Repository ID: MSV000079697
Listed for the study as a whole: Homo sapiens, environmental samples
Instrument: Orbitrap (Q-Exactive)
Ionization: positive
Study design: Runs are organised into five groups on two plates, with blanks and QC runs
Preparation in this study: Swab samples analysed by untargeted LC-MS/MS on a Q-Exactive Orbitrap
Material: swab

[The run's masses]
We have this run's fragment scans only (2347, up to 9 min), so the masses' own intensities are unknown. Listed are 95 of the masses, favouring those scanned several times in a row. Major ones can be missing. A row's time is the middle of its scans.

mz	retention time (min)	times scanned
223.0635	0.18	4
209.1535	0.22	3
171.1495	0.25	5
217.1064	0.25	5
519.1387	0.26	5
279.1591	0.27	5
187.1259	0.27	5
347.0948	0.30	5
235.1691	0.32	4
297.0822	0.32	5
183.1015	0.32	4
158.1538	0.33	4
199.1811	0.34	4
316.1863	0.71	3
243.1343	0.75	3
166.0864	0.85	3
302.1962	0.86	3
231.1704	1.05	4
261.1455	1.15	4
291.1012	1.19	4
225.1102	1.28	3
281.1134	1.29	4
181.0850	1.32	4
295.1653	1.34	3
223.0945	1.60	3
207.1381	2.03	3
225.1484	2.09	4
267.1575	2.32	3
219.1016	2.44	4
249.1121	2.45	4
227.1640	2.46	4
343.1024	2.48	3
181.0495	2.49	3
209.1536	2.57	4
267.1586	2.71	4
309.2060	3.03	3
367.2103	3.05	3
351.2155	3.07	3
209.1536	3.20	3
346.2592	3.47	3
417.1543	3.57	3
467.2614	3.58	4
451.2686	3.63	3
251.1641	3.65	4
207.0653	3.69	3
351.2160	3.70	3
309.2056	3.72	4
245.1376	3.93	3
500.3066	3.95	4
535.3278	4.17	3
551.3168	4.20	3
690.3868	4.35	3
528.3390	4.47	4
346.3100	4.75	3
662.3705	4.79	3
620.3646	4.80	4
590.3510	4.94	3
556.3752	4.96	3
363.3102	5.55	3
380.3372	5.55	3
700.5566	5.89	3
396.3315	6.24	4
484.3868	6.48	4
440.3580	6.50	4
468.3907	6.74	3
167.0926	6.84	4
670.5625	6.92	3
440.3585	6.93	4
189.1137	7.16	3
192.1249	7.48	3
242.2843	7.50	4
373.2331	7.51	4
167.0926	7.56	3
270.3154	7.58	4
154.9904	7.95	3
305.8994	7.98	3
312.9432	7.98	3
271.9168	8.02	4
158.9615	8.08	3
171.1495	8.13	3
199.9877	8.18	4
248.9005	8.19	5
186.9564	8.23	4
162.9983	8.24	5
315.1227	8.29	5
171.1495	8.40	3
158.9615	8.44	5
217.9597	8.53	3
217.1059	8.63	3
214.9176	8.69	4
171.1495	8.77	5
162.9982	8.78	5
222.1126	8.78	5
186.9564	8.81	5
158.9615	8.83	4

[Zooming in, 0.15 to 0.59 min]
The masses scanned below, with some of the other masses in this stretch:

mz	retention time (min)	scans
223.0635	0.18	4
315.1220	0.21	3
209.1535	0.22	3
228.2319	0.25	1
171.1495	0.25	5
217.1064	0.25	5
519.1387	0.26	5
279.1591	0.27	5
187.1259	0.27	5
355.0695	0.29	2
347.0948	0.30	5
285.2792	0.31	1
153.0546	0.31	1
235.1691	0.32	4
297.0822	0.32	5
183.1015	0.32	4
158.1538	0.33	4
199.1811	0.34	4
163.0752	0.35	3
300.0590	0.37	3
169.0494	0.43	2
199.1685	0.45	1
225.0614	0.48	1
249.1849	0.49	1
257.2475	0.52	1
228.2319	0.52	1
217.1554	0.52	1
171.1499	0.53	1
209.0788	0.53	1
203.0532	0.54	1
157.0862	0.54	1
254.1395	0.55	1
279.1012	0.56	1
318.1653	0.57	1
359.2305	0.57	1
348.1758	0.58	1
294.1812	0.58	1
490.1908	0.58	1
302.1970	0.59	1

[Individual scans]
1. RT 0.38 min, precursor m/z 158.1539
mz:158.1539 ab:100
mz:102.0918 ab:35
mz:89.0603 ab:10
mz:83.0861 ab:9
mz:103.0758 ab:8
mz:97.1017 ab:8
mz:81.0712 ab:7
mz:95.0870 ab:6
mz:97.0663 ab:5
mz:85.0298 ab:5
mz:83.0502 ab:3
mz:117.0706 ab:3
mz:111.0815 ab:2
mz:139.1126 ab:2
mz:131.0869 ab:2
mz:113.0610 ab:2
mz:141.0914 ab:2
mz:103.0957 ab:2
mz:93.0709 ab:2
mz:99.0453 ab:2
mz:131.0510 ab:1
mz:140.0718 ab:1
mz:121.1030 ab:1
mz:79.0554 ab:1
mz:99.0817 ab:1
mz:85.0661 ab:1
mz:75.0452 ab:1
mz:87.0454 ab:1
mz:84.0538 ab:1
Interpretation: Likely formula C9H19NO ([M+H]+, ion C9H20NO+).
Peak assignments: m/z 83.0502 C5H7O+ | m/z 83.0861 C6H11+ loss of C3H9NO | m/z 97.1017 C7H13+ loss of C2H7NO | m/z 102.0918 C5H12NO+ loss of C4H8 | m/z 158.1539 C9H20NO+ (precursor)

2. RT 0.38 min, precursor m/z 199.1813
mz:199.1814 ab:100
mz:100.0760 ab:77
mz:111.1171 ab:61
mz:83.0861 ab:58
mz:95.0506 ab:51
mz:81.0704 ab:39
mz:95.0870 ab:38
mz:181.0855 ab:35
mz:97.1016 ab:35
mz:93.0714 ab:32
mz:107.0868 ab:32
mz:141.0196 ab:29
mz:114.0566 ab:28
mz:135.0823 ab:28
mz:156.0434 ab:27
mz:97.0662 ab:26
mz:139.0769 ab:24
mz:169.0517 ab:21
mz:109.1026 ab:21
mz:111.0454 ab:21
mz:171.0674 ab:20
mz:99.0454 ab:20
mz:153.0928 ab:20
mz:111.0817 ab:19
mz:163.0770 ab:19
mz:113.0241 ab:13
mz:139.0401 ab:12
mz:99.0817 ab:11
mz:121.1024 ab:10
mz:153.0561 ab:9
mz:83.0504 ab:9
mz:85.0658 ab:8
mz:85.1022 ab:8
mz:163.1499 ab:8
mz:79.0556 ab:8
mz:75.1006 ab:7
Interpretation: Best ion formula, uncertain: C11H23N2O+. Another ion of the same compound would help confirm this.

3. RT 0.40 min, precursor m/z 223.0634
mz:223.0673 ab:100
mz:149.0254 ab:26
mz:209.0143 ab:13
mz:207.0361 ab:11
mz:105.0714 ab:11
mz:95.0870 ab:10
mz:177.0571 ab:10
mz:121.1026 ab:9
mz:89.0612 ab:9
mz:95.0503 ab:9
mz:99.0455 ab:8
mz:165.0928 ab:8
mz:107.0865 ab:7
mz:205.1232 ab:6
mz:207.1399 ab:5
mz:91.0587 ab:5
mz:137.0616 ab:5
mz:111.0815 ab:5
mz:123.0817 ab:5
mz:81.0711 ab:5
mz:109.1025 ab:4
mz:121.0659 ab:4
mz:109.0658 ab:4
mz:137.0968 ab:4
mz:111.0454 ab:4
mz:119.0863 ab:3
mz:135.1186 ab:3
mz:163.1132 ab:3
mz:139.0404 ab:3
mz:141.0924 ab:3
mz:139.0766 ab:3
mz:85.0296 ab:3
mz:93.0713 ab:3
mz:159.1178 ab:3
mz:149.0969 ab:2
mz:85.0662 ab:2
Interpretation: Likely inorganic or metal-containing ion. A better scan would help confirm this.

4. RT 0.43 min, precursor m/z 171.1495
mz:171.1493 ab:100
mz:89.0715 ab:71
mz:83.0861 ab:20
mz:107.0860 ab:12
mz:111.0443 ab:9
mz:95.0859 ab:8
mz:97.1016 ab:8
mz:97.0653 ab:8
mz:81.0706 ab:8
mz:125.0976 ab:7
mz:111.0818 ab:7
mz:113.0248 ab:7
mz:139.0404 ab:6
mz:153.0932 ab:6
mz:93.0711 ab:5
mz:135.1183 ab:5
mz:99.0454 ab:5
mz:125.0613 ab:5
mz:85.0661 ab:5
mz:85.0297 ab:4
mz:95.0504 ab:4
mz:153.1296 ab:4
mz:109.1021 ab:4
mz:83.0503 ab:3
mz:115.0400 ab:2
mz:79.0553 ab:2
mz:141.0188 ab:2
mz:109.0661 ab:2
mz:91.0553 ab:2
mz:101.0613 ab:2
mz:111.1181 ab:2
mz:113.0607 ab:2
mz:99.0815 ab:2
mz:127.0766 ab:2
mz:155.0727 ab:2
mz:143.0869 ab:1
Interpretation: Likely formula C9H18N2O ([M+H]+, ion C9H19N2O+).
Structure candidates for C9H18N2O [M+H]+, most likely first: 3-Cyclohexyl-1,1-dimethylurea, CN(C)C(=O)NC1CCCCC1: 0.24 | 1-Cyclohexyl-3-ethylurea, CCNC(=O)NC1CCCCC1: 0.05 | other: 0.71
Peak assignments: m/z 81.0706 C6H9+ loss of C3H10N2O | m/z 83.0861 C6H11+ loss of C3H8N2O | m/z 89.0715 C3H9N2O+ loss of C6H10 | m/z 95.0859 C7H11+ loss of C2H8N2O | m/z 97.0653 C6H9O+ loss of C3H10N2 | m/z 97.1016 C7H13+ loss of C2H6N2O | m/z 107.0860 C8H11+ | m/z 109.1021 C8H13+ loss of CH6N2O | m/z 171.1493 C9H19N2O+ (precursor)

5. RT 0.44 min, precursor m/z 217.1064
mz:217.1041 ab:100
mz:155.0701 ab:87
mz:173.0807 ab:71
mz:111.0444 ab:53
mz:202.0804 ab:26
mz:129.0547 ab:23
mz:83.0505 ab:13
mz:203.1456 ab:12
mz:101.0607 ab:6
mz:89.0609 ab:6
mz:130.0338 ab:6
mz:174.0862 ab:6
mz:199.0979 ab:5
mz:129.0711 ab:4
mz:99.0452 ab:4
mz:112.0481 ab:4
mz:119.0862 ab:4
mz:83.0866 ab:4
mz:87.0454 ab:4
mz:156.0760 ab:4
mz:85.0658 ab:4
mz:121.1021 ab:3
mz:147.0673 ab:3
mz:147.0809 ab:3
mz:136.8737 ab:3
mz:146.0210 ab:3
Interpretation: Ranked ion formulas (unconfirmed): C10H17O5+ 0.83. If right, neutral C10H16O5, [M+H]+. Assuming C10H17O5+: assigned ions: 173.0807 C8H13O4+, 155.0701 C8H11O3+, 129.0547 C6H9O3+, 121.1021 C9H13+, 119.0862 C9H11+, 111.0444 C6H7O2+, 101.0607 C5H9O2+, 85.0658 C5H9O+, 83.0866 C6H11+. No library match.

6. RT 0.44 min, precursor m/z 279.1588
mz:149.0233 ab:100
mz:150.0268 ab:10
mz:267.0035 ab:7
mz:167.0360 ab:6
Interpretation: [M+H]+ of C16H22O4; a weak lead is Dibutyl phthalate, CCCCOC(=O)c1ccccc1C(=O)OCCCC or something close to it. A better scan would help confirm this.
Peak assignments: m/z 149.0233 C8H5O3+

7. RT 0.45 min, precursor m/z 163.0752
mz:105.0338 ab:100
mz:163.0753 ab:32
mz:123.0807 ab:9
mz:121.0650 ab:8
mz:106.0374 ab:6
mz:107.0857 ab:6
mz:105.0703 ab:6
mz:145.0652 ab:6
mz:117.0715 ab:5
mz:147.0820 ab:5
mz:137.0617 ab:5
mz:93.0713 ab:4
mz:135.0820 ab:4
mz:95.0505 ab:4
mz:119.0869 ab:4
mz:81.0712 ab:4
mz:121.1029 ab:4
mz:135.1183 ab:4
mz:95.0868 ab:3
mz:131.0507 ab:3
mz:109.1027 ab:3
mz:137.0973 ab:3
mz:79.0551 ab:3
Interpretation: The ion is C10H11O2+. A better scan would help confirm this.
Structure candidates for C10H10O2 [M+H]+, most likely first: Benzoylacetone, CC(=O)CC(=O)c1ccccc1: 0.24 | Allyl benzoate, C=CCOC(=O)c1ccccc1: 0.06 | other: 0.70
Peak assignments: m/z 105.0338 C7H5O+ loss of C3H6O | m/z 105.0703 C8H9+ loss of C2H2O2 | m/z 107.0857 C8H11+ loss of C2O2 | m/z 121.0650 C8H9O+ loss of C2H2O | m/z 145.0652 C10H9O+ loss of H2O | m/z 163.0753 C10H11O2+ (precursor)

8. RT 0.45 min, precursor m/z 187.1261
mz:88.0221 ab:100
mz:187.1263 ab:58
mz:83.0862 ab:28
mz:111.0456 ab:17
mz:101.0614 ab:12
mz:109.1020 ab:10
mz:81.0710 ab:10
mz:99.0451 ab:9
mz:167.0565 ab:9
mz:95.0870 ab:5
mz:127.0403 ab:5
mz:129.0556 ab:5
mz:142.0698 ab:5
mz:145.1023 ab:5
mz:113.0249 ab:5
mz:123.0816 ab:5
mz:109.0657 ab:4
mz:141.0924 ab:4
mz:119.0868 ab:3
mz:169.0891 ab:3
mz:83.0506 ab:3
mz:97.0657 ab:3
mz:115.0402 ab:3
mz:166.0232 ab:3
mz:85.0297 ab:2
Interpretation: Likely 3-cyclohexyl-1,1-dimethylthiourea, CN(C)C(=S)NC1CCCCC1 (C9H18N2S, [M+H]+). A better scan would help confirm this.
Structure candidates for C9H18N2S [M+H]+, most likely first: 3-cyclohexyl-1,1-dimethylthiourea, CN(C)C(=S)NC1CCCCC1: 0.71 | other: 0.29
Peak assignments: m/z 83.0862 C6H11+ from *C1CCCCC1 | m/z 88.0221 C3H6NS+ loss of C6H13N | m/z 109.1020 C8H13+ loss of CH6N2S | m/z 187.1263 C9H19N2S+ (precursor)

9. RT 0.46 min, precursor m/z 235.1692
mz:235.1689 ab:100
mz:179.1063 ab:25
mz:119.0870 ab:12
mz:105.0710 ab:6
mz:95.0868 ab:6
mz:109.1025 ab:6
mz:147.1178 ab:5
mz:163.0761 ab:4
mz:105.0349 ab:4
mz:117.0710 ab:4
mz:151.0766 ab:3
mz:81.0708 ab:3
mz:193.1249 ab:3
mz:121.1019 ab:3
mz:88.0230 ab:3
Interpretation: The ion is C15H23O2+. A better scan would help confirm this.

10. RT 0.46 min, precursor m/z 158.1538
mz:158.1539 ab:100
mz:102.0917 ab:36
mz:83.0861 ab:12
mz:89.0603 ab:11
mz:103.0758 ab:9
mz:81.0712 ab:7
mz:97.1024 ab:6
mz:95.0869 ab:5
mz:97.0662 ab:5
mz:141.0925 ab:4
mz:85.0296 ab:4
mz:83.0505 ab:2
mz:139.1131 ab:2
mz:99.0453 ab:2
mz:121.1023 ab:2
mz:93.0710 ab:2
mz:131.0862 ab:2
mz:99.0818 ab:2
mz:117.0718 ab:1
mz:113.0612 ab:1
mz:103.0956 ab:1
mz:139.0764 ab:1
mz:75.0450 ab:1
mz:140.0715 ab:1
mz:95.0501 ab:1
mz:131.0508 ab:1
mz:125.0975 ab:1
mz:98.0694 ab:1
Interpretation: Likely formula C9H19NO ([M+H]+, ion C9H20NO+).

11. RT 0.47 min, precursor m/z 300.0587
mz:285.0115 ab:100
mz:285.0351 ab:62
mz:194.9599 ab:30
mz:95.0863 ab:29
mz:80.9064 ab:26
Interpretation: Likely siloxane background ion. A better scan would help confirm this.

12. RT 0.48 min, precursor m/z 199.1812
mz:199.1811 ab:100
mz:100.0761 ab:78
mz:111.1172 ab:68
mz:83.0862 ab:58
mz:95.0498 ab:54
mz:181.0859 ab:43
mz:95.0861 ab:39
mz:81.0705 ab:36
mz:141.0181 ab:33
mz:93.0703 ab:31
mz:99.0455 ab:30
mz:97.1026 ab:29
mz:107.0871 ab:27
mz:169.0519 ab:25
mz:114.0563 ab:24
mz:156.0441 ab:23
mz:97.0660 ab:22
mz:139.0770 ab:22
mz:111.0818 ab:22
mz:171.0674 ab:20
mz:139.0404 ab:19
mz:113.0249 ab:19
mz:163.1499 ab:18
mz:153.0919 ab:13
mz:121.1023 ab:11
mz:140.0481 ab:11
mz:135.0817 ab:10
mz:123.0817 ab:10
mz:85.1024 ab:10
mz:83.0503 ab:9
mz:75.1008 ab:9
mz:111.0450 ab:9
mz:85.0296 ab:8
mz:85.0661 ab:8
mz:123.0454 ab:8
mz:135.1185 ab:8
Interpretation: Best ion formula, uncertain: C11H23N2O+. Another ion of the same compound would help confirm this.

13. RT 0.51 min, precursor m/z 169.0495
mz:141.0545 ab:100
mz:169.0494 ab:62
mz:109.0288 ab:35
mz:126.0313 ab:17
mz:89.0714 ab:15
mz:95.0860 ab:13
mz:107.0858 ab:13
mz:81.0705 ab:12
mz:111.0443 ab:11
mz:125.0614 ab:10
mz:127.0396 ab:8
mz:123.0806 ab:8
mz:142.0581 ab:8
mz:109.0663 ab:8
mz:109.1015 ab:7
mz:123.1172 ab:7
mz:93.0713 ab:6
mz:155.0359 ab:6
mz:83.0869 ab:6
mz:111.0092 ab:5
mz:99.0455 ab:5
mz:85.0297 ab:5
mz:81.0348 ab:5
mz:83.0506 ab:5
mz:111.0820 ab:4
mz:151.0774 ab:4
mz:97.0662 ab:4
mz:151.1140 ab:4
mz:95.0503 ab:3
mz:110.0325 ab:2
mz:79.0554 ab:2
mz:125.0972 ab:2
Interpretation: Likely formula C8H8O4 ([M+H]+, ion C8H9O4+).
Structure candidates for C8H8O4 [M+H]+, most likely first: (2-hydroxy-4-methoxyphenyl) formate, COc1ccc(OC=O)c(O)c1: 0.05 | (4-methoxy-6-oxocyclohexa-1,3-dien-1-yl) formate, COC1=CC=C(OC=O)C(=O)C1: 0.04 | 2,6-Dimethoxyquinone, COC1=CC(=O)C=C(OC)C1=O: 0.03 | other: 0.88
Peak assignments: m/z 81.0705 C6H9+ loss of C2O4 | m/z 109.0288 C6H5O2+ loss of C2H4O2 | m/z 111.0443 C6H7O2+ loss of C2H2O2 | m/z 126.0313 C6H6O3+• | m/z 127.0396 C6H7O3+ loss of C2H2O | m/z 141.0545 C7H9O3+ loss of CO | m/z 169.0494 C8H9O4+ (precursor)

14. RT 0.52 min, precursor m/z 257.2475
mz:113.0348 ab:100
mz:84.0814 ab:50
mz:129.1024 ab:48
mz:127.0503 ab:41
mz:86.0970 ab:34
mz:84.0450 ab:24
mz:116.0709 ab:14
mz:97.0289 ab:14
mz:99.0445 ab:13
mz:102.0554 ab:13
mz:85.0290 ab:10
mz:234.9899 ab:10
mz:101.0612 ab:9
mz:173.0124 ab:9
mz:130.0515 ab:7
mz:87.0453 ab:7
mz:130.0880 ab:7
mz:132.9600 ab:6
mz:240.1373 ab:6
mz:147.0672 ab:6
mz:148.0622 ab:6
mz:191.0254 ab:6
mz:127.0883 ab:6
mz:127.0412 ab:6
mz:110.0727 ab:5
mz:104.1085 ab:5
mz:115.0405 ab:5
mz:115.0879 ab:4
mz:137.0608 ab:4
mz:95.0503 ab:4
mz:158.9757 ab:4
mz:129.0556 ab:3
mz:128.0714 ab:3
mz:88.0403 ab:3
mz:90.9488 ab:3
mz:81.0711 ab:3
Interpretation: No confident formula. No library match.

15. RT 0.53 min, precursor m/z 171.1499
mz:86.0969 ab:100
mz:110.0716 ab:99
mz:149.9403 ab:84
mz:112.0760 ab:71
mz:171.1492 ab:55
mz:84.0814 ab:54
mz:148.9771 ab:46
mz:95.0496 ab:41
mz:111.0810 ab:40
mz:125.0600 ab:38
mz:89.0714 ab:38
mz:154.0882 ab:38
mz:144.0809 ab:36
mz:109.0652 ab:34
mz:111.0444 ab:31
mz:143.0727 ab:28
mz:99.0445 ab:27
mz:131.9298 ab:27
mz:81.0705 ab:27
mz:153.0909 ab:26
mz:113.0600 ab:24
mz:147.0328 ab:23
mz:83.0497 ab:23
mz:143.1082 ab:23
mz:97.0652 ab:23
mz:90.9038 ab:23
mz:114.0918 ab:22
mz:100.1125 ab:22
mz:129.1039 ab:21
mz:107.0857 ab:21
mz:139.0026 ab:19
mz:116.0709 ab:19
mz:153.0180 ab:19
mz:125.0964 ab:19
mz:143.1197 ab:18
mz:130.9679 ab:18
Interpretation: Best ion formula, uncertain: C9H19N2O+. A better scan would help confirm this. Some main peaks are unassigned, so the spectrum may be mixed.

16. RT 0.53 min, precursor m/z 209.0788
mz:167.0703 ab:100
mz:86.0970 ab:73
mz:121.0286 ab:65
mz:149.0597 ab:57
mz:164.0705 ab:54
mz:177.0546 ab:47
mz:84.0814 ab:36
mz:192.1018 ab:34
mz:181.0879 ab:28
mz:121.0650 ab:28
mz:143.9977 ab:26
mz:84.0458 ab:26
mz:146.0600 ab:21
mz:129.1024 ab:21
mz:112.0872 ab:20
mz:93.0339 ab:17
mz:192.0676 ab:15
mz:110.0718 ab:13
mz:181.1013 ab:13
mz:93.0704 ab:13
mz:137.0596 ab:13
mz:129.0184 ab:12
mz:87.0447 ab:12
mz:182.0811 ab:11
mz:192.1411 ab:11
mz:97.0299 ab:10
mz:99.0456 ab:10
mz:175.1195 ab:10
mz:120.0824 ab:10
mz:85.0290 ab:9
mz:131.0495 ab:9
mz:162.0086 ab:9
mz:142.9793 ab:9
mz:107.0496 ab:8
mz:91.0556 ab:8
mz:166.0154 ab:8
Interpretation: Small ions: 129.1024 C6H13N2O+, 112.0872 C5H10N3+, 93.0704 C7H9+, 87.0447 C4H7O2+, 85.0290 C4H5O2+. No confident formula. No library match.

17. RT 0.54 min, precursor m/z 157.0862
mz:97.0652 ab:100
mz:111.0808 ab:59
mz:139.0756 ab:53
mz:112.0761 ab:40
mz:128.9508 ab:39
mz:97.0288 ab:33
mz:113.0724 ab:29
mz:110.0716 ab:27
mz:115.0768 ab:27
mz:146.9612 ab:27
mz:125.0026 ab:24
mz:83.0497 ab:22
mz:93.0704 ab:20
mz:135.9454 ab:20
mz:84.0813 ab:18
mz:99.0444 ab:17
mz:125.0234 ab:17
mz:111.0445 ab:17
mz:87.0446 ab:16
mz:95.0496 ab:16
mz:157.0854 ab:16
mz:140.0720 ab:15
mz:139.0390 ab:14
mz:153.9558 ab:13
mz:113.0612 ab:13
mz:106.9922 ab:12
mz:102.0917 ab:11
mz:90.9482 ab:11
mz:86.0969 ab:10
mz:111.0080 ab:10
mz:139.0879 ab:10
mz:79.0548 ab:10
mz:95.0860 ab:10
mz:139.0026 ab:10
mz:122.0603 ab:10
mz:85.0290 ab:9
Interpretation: Mass differences fit H2O to 139.0756, C2H2O to 115.0768, CH2O2 to 111.0808, C2H4O2 to 97.0652. Small ions: 112.0761 C6H10NO+, 111.0808 C7H11O+, 111.0445 C6H7O2+, 110.0716 C5H8N3+, 99.0444 C5H7O2+, 97.0652 C6H9O+, 97.0288 C5H5O2+, 95.0860 C7H11+, 95.0496 C6H7O+, 93.0704 C7H9+, 87.0446 C4H7O2+, 85.0290 C4H5O2+, 84.0813 C5H10N+, 83.0497 C5H7O+, 79.0548 C6H7+. No confident formula. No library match.

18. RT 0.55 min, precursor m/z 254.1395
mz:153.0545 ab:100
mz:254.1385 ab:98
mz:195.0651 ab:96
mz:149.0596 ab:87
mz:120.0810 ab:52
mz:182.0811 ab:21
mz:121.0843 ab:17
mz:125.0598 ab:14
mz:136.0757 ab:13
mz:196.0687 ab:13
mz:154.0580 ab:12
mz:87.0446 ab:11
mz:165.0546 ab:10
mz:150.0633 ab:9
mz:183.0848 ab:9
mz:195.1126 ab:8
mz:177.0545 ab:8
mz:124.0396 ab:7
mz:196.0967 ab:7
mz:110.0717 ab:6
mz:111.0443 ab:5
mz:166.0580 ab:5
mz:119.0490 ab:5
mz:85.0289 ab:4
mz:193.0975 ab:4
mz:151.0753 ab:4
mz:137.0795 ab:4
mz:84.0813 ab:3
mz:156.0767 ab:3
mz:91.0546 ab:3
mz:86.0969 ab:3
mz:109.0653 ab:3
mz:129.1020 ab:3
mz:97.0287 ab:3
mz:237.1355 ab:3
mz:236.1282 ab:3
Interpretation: Mass differences fit C3H9N to 195.0651. Ranked ion formulas (unconfirmed): C13H20NO4+ 0.80. If right, neutral C13H19NO4, [M+H]+. Assuming C13H20NO4+: assigned product ions: 196.0967 C10H14NO3+, 195.0651 C10H11O4+, 182.0811 C9H12NO3+, 177.0545 C10H9O3+, 165.0546 C9H9O3+, 153.0545 C8H9O3+, 151.0753 C9H11O2+, 149.0596 C9H9O2+, 136.0757 C8H10NO+, 125.0598 C7H9O2+, 124.0396 C6H6NO2+, 120.0810 C8H10N+, 119.0490 C8H7O+, 111.0443 C6H7O2+, 87.0446 C4H7O2+, 85.0289 C4H5O2+. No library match. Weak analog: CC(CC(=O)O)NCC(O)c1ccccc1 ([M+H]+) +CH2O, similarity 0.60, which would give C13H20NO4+.

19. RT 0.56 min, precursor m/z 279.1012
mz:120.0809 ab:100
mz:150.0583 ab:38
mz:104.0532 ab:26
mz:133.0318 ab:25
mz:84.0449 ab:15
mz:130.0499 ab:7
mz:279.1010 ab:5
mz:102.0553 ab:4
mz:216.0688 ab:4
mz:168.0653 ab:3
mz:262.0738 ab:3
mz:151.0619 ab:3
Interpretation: [M+H]+ of C10H18N2O5S; best candidate, uncertain: gamma-Glutamylmethionine, CSCCC(NC(=O)CCC(N)C(=O)O)C(=O)O. Class: Carboxylic acids and derivatives.
Structure candidates for C10H18N2O5S [M+H]+, most likely first: gamma-Glutamylmethionine, CSCCC(NC(=O)CCC(N)C(=O)O)C(=O)O: 0.53 | other: 0.47
Peak assignments: m/z 84.0449 C4H6NO+ | m/z 104.0532 C4H10NS+ | m/z 120.0809 C8H10N+ | m/z 130.0499 C5H8NO3+ | m/z 133.0318 C5H9O2S+ | m/z 150.0583 C5H12NO2S+ | m/z 279.1010 C10H19N2O5S+ (precursor)

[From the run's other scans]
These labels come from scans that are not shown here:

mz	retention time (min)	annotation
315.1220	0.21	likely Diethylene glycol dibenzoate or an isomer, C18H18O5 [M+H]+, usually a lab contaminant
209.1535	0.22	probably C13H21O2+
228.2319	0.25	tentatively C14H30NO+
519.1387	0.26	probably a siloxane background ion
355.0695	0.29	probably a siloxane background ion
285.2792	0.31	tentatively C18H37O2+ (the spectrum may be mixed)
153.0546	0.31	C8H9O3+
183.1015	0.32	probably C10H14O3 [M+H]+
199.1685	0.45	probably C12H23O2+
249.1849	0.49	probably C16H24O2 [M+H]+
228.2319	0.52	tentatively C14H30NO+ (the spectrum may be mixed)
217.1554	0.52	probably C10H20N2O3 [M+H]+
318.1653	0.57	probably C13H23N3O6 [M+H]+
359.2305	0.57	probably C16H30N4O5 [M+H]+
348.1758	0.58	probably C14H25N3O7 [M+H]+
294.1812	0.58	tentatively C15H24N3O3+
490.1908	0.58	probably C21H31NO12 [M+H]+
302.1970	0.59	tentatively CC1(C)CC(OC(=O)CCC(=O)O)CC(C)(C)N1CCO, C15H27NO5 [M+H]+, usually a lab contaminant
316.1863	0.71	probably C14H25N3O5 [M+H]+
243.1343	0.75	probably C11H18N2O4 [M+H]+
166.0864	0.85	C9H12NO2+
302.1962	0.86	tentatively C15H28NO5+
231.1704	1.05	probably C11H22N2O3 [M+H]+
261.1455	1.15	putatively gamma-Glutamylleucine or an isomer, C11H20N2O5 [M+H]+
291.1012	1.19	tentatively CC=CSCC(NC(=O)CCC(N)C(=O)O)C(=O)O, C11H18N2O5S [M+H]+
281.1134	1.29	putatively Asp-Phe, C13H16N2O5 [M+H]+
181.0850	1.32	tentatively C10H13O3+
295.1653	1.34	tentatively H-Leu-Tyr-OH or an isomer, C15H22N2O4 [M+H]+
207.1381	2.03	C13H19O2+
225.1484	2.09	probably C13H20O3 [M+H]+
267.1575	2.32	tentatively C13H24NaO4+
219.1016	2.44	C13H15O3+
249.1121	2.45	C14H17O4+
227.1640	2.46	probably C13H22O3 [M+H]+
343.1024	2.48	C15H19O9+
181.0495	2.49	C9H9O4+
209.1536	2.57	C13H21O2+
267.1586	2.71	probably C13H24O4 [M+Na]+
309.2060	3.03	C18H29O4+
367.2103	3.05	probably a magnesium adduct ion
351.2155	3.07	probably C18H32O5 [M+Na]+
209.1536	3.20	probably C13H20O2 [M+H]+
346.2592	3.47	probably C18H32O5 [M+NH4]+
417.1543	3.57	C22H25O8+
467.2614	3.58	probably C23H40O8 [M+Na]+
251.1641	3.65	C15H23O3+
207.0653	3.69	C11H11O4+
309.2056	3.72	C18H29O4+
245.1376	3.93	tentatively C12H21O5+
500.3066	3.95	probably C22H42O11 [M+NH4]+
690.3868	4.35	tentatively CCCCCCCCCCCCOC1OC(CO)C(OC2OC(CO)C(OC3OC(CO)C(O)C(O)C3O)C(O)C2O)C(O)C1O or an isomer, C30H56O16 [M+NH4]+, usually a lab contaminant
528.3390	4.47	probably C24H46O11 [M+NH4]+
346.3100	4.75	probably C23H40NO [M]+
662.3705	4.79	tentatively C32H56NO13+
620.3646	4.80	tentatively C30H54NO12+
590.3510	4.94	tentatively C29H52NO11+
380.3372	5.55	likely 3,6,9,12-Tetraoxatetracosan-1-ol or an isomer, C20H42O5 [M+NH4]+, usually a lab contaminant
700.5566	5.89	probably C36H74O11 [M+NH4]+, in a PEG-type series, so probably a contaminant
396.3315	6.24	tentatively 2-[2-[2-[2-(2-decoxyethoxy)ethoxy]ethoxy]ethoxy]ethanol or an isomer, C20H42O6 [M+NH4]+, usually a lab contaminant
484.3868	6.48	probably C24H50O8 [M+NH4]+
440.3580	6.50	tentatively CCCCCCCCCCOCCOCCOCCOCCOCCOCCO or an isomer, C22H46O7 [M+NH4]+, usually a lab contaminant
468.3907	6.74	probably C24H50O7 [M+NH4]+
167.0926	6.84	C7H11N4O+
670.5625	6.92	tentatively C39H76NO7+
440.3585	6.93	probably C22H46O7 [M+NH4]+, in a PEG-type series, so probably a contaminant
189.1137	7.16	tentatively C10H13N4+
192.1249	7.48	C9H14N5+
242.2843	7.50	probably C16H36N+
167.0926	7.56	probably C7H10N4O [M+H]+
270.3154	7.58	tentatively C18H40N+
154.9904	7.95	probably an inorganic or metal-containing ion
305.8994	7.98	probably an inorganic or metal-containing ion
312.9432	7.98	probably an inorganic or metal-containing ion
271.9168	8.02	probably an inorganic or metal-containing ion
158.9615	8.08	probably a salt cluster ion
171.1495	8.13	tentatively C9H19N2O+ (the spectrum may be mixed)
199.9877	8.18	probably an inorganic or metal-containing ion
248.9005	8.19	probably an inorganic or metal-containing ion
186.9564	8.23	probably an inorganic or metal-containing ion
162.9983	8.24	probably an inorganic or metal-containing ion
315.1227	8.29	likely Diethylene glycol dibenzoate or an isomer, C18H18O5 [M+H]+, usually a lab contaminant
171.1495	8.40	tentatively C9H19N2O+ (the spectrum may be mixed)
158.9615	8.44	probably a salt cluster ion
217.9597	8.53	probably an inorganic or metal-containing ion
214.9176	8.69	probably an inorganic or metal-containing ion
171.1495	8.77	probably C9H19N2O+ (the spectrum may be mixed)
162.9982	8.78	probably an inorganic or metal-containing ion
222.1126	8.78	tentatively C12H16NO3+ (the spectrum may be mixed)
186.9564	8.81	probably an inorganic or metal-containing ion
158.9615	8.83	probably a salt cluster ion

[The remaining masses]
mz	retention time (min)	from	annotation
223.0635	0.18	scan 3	probably an inorganic or metal-containing ion
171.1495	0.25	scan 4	probably C9H18N2O [M+H]+
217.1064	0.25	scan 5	unassigned
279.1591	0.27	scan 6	tentatively Dibutyl phthalate or an isomer, C16H22O4 [M+H]+, usually a lab contaminant
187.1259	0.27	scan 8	likely 3-cyclohexyl-1,1-dimethylthiourea, C9H18N2S [M+H]+
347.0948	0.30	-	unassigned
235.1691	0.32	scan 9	probably C15H23O2+
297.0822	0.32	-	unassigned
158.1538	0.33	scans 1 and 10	probably C9H19NO [M+H]+
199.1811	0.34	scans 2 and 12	tentatively C11H23N2O+
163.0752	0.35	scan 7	probably C10H11O2+
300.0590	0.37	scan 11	probably a siloxane background ion
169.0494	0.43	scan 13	probably C8H8O4 [M+H]+
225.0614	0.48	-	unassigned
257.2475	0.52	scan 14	unassigned
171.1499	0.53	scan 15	tentatively C9H19N2O+ (the spectrum may be mixed)
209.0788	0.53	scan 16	unassigned
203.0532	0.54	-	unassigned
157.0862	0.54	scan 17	unassigned
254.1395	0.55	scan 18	unassigned
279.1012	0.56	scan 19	tentatively gamma-Glutamylmethionine, C10H18N2O5S [M+H]+
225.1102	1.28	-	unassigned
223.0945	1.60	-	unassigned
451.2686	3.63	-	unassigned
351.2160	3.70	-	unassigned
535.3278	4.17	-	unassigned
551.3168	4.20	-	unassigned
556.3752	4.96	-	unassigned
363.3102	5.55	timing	probably [M+H]+ of the molecule that gives 380.3372 (likely 3,6,9,12-Tetraoxatetracosan-1-ol or an isomer), usually a lab contaminant
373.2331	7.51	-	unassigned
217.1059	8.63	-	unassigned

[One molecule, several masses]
- At 5.55 min, 2 masses probably come from one molecule, likely 3,6,9,12-Tetraoxatetracosan-1-ol or an isomer (C20H42O5), usually a lab contaminant: 380.3372 [M+NH4]+ and 363.3102 [M+H]+.